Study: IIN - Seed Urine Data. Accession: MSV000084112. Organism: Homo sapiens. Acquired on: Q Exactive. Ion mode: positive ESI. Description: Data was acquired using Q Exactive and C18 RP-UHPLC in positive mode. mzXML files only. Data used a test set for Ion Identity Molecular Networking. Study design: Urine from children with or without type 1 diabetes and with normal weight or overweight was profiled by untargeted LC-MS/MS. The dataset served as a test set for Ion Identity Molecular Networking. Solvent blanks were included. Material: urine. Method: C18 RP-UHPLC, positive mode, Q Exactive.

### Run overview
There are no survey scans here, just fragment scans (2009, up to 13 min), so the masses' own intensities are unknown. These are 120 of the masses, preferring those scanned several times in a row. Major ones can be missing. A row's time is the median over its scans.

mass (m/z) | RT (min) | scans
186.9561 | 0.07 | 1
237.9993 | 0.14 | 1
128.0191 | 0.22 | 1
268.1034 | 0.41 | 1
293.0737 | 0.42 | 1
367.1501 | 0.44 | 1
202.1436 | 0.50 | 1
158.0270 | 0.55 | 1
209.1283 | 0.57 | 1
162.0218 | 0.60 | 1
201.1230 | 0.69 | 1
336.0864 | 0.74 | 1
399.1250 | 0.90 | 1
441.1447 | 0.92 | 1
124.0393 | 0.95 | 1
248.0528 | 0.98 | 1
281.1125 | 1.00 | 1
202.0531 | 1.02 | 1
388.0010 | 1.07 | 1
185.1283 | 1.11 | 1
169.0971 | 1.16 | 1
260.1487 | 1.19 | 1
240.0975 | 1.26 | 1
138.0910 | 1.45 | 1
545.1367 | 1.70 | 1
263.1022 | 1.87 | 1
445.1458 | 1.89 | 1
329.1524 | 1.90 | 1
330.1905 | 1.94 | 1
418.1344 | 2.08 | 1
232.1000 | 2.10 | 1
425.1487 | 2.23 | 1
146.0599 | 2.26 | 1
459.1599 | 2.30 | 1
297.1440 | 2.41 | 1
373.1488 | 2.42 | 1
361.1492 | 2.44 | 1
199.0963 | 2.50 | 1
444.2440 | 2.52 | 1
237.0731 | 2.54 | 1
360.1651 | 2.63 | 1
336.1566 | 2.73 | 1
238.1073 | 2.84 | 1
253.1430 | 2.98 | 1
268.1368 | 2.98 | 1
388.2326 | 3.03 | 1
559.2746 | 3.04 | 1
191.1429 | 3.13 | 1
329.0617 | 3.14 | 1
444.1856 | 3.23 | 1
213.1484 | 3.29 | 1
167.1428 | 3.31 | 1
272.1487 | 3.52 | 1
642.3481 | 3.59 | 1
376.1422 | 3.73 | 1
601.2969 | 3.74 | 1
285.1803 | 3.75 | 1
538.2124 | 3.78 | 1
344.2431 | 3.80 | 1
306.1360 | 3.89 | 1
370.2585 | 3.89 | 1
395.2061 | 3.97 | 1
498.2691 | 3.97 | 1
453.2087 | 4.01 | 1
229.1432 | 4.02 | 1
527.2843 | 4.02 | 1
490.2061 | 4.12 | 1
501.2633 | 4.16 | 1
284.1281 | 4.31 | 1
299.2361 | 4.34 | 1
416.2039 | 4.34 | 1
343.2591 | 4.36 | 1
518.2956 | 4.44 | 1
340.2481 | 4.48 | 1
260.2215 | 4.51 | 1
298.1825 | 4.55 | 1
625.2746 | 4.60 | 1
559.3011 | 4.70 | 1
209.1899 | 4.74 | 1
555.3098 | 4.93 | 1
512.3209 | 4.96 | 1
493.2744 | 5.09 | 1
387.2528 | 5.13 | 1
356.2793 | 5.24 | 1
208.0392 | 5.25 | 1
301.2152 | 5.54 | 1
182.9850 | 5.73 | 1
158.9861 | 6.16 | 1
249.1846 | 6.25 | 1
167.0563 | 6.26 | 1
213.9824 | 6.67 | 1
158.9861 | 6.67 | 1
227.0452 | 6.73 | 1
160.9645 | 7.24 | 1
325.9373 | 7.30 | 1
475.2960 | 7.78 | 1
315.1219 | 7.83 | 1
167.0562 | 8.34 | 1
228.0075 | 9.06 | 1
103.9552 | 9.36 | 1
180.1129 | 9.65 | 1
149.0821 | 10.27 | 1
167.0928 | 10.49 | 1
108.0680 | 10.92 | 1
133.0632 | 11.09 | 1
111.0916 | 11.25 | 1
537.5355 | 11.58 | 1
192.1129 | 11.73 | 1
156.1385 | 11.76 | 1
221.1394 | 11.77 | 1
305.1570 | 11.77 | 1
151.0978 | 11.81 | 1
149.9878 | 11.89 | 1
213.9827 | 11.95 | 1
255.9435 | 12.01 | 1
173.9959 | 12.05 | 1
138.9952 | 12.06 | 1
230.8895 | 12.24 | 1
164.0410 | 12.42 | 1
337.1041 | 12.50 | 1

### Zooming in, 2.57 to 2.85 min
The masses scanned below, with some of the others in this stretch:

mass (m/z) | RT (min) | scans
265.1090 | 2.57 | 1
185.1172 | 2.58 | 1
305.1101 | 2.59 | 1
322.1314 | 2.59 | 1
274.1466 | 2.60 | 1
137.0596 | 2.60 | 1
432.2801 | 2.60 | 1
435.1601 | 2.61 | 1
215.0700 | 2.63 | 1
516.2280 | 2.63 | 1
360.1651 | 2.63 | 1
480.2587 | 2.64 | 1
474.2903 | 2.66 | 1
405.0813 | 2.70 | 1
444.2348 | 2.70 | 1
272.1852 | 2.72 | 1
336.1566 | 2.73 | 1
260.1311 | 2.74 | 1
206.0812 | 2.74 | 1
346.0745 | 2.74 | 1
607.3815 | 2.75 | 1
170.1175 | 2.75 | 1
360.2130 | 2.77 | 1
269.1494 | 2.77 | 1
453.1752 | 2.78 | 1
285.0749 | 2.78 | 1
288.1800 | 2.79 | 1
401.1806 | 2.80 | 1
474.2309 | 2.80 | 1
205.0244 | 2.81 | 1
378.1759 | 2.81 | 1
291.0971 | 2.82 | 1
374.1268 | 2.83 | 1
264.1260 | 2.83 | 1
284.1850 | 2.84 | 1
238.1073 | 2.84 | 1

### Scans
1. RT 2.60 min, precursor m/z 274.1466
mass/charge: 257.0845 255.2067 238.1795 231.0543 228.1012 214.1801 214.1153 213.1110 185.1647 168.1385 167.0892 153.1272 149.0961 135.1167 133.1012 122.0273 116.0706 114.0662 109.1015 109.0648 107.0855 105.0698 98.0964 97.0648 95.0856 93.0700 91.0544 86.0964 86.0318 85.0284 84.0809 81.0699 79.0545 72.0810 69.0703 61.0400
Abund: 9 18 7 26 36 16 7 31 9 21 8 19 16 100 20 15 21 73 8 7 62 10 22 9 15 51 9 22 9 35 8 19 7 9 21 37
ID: Fragments with one fitting formula: 168.1385 C10H18NO+, 153.1272 C10H17O+, 135.1167 C10H15+, 116.0706 C5H10NO2+, 109.1015 C8H13+, 109.0648 C7H9O+, 107.0855 C8H11+, 98.0964 C6H12N+, 97.0648 C6H9O+, 95.0856 C7H11+, 93.0700 C7H9+, 86.0964 C5H12N+, 85.0284 C4H5O2+, 84.0809 C5H10N+, 81.0699 C6H9+, 79.0545 C6H7+, 72.0810 C4H10N+, 69.0703 C5H9+.

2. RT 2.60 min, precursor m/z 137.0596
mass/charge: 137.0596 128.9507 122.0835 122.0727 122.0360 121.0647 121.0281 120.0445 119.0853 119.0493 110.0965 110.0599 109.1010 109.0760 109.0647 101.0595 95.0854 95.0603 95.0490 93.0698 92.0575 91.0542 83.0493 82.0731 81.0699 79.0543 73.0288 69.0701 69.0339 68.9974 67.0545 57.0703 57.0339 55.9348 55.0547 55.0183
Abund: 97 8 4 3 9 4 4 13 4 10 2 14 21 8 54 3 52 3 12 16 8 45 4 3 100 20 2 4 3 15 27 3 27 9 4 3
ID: Ion C8H9O2+, likely [M+H]+ of C8H8O2; structure open.
Annotated peaks:
  137.0596 = C8H9O2+ (precursor)
  119.0493 = C8H7O+ (loss of H2O)
  109.0647 = C7H9O+ (loss of CO)
  95.0490 = C6H7O+ (loss of C2H2O)
  93.0698 = C7H9+ (loss of CO2)
  91.0542 = C7H7+ (loss of CH2O2)
  81.0699 = C6H9+ (loss of C2O2)
  79.0543 = C6H7+ (loss of C2H2O2)
  68.9974 = C3HO2+ (loss of C5H8)
  67.0545 = C5H7+ (loss of C3H2O2)
  57.0339 = C3H5O+ (loss of C5H4O)

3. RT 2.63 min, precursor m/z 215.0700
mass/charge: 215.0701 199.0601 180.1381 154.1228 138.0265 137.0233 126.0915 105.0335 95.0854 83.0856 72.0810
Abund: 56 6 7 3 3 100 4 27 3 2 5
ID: Tentatively 2,4-Dihydroxybenzophenone, O=C(c1ccccc1)c1ccc(O)cc1O or a related isomer (C13H10O3, [M+H]+).
Annotated peaks:
  215.0701 = C13H11O3+ (precursor)
  137.0233 = C7H5O3+ (loss of C6H6)
  105.0335 = C7H5O+
Structure candidates for C13H10O3 [M+H]+, most likely first:
  0.36 2,4-Dihydroxybenzophenone, O=C(c1ccccc1)c1ccc(O)cc1O
  0.64 not listed

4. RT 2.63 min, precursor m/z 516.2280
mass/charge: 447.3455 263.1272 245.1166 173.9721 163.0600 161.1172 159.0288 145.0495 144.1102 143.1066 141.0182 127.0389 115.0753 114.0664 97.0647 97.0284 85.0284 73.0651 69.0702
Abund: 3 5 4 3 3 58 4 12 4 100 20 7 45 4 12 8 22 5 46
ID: Ion C20H38NO14+, likely [M+NH4]+ of C20H34O14; structure open.
Annotated peaks:
  263.1272 = C15H19O4+
  245.1166 = C15H17O3+
  161.1172 = C8H17O3+
  159.0288 = C6H7O5+
  145.0495 = C6H9O4+
  143.1066 = C8H15O2+
  141.0182 = C6H5O4+
  127.0389 = C6H7O3+
  115.0753 = C6H11O2+
  97.0647 = C6H9O+
  97.0284 = C5H5O2+
  85.0284 = C4H5O2+
  73.0651 = C4H9O+
  69.0702 = C5H9+

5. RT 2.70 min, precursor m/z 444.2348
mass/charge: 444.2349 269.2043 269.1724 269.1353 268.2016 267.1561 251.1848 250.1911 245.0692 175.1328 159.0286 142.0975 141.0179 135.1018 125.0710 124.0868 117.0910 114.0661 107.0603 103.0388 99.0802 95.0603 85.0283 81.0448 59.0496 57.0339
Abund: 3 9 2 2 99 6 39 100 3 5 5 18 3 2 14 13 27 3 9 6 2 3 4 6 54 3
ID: Ion C20H34N3O8+, likely [M+H]+ of C20H33N3O8; structure open.
Annotated peaks:
  444.2349 = C20H34N3O8+ (precursor)
  268.2016 = C14H26N3O2+
  267.1561 = C10H23N2O6+
  251.1848 = C12H27O5+
  250.1911 = C14H24N3O+
  175.1328 = C9H19O3+
  159.0286 = C6H7O5+
  142.0975 = C6H12N3O+
  125.0710 = C6H9N2O+
  124.0868 = C6H10N3+
  117.0910 = C6H13O2+
  107.0603 = C6H7N2+
  103.0388 = C4H7O3+
  81.0448 = C4H5N2+
  59.0496 = C3H7O+
Structure candidates for C20H33N3O8 [M+H]+, most likely first:
  0.13 CCCCCCCC(=O)NC(COC1OC(C(=O)O)C(O)C(O)C1O)Cc1cnc[nH]1 (in silico)
  0.87 not listed

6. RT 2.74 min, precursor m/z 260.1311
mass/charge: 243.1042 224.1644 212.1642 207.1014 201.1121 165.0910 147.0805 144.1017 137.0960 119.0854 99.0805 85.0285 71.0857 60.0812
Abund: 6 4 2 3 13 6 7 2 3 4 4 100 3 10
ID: Best ion formula, uncertain: C12H22NO3S+.
Annotated peaks:
  243.1042 = C12H19O3S+ (loss of NH3)
  165.0910 = C10H13O2+
  147.0805 = C10H11O+
  99.0805 = C6H11O+
  85.0285 = C4H5O2+
  60.0812 = C3H10N+

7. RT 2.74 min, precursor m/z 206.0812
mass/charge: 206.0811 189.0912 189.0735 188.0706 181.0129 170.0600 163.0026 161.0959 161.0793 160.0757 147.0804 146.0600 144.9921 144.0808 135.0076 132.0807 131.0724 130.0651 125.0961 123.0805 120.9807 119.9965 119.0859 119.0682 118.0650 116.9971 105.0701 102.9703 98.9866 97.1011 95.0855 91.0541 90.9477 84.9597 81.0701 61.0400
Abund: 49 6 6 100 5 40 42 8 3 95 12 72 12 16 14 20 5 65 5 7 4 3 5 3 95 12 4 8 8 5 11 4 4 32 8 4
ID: Formula C11H11NO3, ion [M+H]+. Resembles Indolelactic acid (O=C(O)C(O)Cc1c[nH]c2ccccc12) but not peak for peak; possibly an isomer.
Annotated peaks:
  206.0811 = C11H12NO3+ (precursor)
  188.0706 = C11H10NO2+ (loss of H2O)
  170.0600 = C11H8NO+ (loss of 2 H2O)
  160.0757 = C10H10NO+ (loss of CH2O2)
  146.0600 = C9H8NO+ (loss of C2H4O2)
  144.0808 = C10H10N+ (loss of CH2O3)
  132.0807 = C9H10N+ (loss of C2H2O3)
  130.0651 = C9H8N+ (loss of C2H4O3)
  118.0650 = C8H8N+ (loss of C3H4O3)

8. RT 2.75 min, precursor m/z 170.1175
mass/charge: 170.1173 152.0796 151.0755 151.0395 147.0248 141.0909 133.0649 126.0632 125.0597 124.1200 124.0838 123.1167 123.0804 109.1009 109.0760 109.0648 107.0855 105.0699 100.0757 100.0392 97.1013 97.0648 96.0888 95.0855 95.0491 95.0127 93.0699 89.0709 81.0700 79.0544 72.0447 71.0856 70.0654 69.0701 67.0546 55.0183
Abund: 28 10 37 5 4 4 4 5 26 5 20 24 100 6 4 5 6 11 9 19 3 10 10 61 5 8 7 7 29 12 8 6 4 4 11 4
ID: The ion is C9H16NO2+.
Annotated peaks:
  170.1173 = C9H16NO2+ (precursor)
  125.0597 = C7H9O2+ (loss of C2H7N)
  123.0804 = C8H11O+ (loss of CH5NO)
  109.1009 = C8H13+ (loss of CH3NO2)
  109.0648 = C7H9O+ (loss of C2H7NO)
  107.0855 = C8H11+ (loss of CH5NO2)
  105.0699 = C8H9+
  100.0757 = C5H10NO+ (loss of C4H6O)
  100.0392 = C4H6NO2+ (loss of C5H10)
  97.0648 = C6H9O+ (loss of C3H7NO)
  95.0855 = C7H11+ (loss of C2H5NO2)
  95.0491 = C6H7O+ (loss of C3H9NO)
  93.0699 = C7H9+ (loss of C2H7NO2)
  81.0700 = C6H9+ (loss of C3H7NO2)
  79.0544 = C6H7+ (loss of C3H9NO2)
  72.0447 = C3H6NO+ (loss of C6H10O)
  71.0856 = C5H11+ (loss of C4H5NO2)
  70.0654 = C4H8N+
  69.0701 = C5H9+
  67.0546 = C5H7+
  55.0183 = C3H3O+

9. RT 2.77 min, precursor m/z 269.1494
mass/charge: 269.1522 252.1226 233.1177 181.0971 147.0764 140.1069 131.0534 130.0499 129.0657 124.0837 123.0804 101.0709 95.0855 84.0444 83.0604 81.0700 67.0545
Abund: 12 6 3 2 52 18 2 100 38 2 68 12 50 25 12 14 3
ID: Ion C13H21N2O4+, likely [M+H]+ of C13H20N2O4; structure open. Class: Carboxylic acids and derivatives.
Annotated peaks:
  269.1522 = C13H21N2O4+ (precursor)
  252.1226 = C13H18NO4+ (loss of NH3)
  147.0764 = C5H11N2O3+
  140.1069 = C8H14NO+
  130.0499 = C5H8NO3+
  129.0657 = C5H9N2O2+
  123.0804 = C8H11O+
  101.0709 = C4H9N2O+
  95.0855 = C7H11+
  84.0444 = C4H6NO+
  83.0604 = C4H7N2+
  81.0700 = C6H9+

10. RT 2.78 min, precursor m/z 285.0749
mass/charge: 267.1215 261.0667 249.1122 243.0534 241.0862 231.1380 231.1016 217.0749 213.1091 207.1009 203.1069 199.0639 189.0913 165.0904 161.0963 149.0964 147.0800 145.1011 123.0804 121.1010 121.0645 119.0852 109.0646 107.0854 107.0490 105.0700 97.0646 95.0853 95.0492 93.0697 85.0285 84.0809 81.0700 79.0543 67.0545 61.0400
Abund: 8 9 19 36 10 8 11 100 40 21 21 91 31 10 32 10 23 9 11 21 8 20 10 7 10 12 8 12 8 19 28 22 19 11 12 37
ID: Reads as metal adduct ion.

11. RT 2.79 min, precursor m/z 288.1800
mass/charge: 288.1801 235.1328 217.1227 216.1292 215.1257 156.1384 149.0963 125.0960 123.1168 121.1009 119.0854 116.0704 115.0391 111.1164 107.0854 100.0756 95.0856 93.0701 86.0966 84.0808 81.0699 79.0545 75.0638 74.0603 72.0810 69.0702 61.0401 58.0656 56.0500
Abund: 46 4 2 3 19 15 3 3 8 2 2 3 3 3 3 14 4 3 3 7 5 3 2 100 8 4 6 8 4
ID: Best ion formula, uncertain: C14H26NO5+.
Annotated peaks:
  288.1801 = C14H26NO5+ (precursor)
  156.1384 = C9H18NO+
  123.1168 = C9H15+
  100.0756 = C5H10NO+
  95.0856 = C7H11+
  84.0808 = C5H10N+
  81.0699 = C6H9+
  74.0603 = C3H8NO+
  72.0810 = C4H10N+
  69.0702 = C5H9+
  58.0656 = C3H8N+

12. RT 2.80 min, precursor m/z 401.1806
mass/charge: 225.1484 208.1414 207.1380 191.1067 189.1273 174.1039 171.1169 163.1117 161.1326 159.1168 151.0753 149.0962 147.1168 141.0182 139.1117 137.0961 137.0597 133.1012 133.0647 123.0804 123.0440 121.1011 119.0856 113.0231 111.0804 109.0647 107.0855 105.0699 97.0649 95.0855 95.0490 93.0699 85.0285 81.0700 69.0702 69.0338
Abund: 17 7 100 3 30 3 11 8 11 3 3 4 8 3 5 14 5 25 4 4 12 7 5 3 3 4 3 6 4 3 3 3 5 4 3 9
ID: Ion C19H29O9+, likely [M+H]+ of C19H28O9; structure open.
Annotated peaks:
  225.1484 = C13H21O3+
  207.1380 = C13H19O2+
  189.1273 = C13H17O+
  171.1169 = C13H15+
  163.1117 = C11H15O+
  161.1326 = C12H17+
  147.1168 = C11H15+
  139.1117 = C9H15O+
  137.0961 = C9H13O+
  137.0597 = C8H9O2+
  133.1012 = C10H13+
  123.0804 = C8H11O+
  123.0440 = C7H7O2+
  121.1011 = C9H13+
  119.0856 = C9H11+
  109.0647 = C7H9O+
  105.0699 = C8H9+
  85.0285 = C4H5O2+
  81.0700 = C6H9+
  69.0338 = C4H5O+

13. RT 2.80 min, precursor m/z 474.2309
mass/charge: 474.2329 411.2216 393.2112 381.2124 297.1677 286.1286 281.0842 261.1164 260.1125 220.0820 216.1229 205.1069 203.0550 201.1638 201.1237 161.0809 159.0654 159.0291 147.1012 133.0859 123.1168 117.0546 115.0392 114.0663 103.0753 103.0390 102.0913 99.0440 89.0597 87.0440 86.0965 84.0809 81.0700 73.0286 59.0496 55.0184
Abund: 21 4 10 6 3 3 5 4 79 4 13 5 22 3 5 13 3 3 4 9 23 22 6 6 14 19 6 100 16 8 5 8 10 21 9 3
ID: Tentative formulas, best first: C22H36NO10+, score 0.16. Fragments with one fitting formula: 161.0809 C7H13O4+, 133.0859 C6H13O3+, 123.1168 C9H15+, 117.0546 C5H9O3+, 115.0392 C5H7O3+, 114.0663 C4H8N3O+, 103.0753 C5H11O2+, 103.0390 C4H7O3+, 102.0913 C5H12NO+, 99.0440 C5H7O2+, 89.0597 C4H9O2+, 87.0440 C4H7O2+, 84.0809 C5H10N+, 81.0700 C6H9+, 73.0286 C3H5O2+, 59.0496 C3H7O+.

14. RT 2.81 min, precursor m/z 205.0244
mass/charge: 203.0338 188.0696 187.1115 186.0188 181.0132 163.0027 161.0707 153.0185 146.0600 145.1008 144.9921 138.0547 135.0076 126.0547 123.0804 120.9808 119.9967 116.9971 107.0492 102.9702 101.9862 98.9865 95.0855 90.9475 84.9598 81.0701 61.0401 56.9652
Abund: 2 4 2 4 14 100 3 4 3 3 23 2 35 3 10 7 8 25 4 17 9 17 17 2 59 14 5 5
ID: Reads as calcium adduct ion (CaC3H9N4O4+).

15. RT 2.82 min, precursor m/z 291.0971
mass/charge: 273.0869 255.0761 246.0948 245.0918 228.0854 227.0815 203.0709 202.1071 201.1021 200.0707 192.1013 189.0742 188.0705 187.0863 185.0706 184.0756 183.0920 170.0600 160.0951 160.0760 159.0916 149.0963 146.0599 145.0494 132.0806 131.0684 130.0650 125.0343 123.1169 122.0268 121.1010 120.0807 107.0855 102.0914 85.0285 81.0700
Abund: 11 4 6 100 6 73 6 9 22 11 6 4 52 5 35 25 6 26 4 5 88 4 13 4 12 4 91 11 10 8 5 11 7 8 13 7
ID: Tentatively Malonyltryptophan, O=C(O)CC(=O)NC(Cc1c[nH]c2ccccc12)C(=O)O (C14H14N2O5, [M+H]+).
Annotated peaks:
  273.0869 = C14H13N2O4+ (loss of H2O)
  255.0761 = C14H11N2O3+ (loss of 2 H2O)
  245.0918 = C13H13N2O3+ (loss of CH2O2)
  227.0815 = C13H11N2O2+ (loss of CH2O2 + H2O)
  203.0709 = C12H11O3+ (loss of C2H4N2O2)
  201.1021 = C12H13N2O+ (loss of C2H2O4)
  200.0707 = C12H10NO2+ (loss of C2H5NO3)
  192.1013 = C11H14NO2+ (loss of C3HNO3)
  188.0705 = C11H10NO2+
  187.0863 = C11H11N2O+
  185.0706 = C11H9N2O+
  184.0756 = C12H10NO+
  183.0920 = C12H11N2+
  170.0600 = C11H8NO+
  160.0760 = C10H10NO+
  159.0916 = C10H11N2+
  149.0963 = C10H13O+
  146.0599 = C9H8NO+
  145.0494 = C6H9O4+
  132.0806 = C9H10N+
  130.0650 = C9H8N+
  125.0343 = C5H5N2O2+
  120.0807 = C8H10N+
  107.0855 = C8H11+
  85.0285 = C4H5O2+
  81.0700 = C6H9+
Structure candidates for C14H14N2O5 [M+H]+, most likely first:
  0.66 Malonyltryptophan, O=C(O)CC(=O)NC(Cc1c[nH]c2ccccc12)C(=O)O
  0.34 not listed

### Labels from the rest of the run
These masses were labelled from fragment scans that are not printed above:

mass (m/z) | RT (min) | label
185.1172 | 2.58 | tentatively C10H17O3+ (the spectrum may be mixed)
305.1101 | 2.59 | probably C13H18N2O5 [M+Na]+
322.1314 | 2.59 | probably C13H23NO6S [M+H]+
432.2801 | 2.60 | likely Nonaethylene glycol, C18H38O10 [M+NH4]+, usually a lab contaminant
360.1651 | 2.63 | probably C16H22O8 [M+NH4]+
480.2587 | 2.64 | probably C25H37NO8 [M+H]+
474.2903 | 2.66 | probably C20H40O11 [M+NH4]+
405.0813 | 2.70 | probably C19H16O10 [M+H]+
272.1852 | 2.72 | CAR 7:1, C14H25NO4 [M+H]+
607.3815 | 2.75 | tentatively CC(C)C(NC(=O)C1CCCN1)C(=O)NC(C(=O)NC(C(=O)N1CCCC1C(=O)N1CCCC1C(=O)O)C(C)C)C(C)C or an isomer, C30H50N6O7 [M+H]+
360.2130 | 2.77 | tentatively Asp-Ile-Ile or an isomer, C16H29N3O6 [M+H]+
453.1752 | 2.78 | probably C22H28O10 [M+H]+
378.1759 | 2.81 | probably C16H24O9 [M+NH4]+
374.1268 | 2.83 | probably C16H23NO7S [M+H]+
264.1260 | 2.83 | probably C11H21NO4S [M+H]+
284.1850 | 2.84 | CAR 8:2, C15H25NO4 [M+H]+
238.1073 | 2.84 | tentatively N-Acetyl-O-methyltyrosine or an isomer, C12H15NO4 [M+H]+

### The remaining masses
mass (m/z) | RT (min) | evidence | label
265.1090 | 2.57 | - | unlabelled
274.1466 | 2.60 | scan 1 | unlabelled
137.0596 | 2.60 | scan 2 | probably C8H8O2 [M+H]+
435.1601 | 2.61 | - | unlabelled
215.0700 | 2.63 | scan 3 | tentatively 2,4-Dihydroxybenzophenone or an isomer, C13H10O3 [M+H]+, usually a lab contaminant
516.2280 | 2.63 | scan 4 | probably C20H34O14 [M+NH4]+
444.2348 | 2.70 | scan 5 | probably C20H33N3O8 [M+H]+
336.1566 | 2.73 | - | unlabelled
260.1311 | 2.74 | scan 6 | tentatively C12H22NO3S+
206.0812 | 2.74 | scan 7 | tentatively Indolelactic acid or an isomer, C11H11NO3 [M+H]+
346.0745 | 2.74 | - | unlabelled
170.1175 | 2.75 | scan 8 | C9H16NO2+
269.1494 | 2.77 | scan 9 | probably C13H20N2O4 [M+H]+
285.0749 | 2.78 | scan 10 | probably a metal adduct ion
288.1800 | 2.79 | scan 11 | tentatively C14H26NO5+
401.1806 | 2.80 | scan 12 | probably C19H28O9 [M+H]+
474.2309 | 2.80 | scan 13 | unlabelled
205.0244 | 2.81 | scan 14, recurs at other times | probably a calcium adduct ion (perhaps background, or a peak's tail)
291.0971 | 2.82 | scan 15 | tentatively Malonyltryptophan, C14H14N2O5 [M+H]+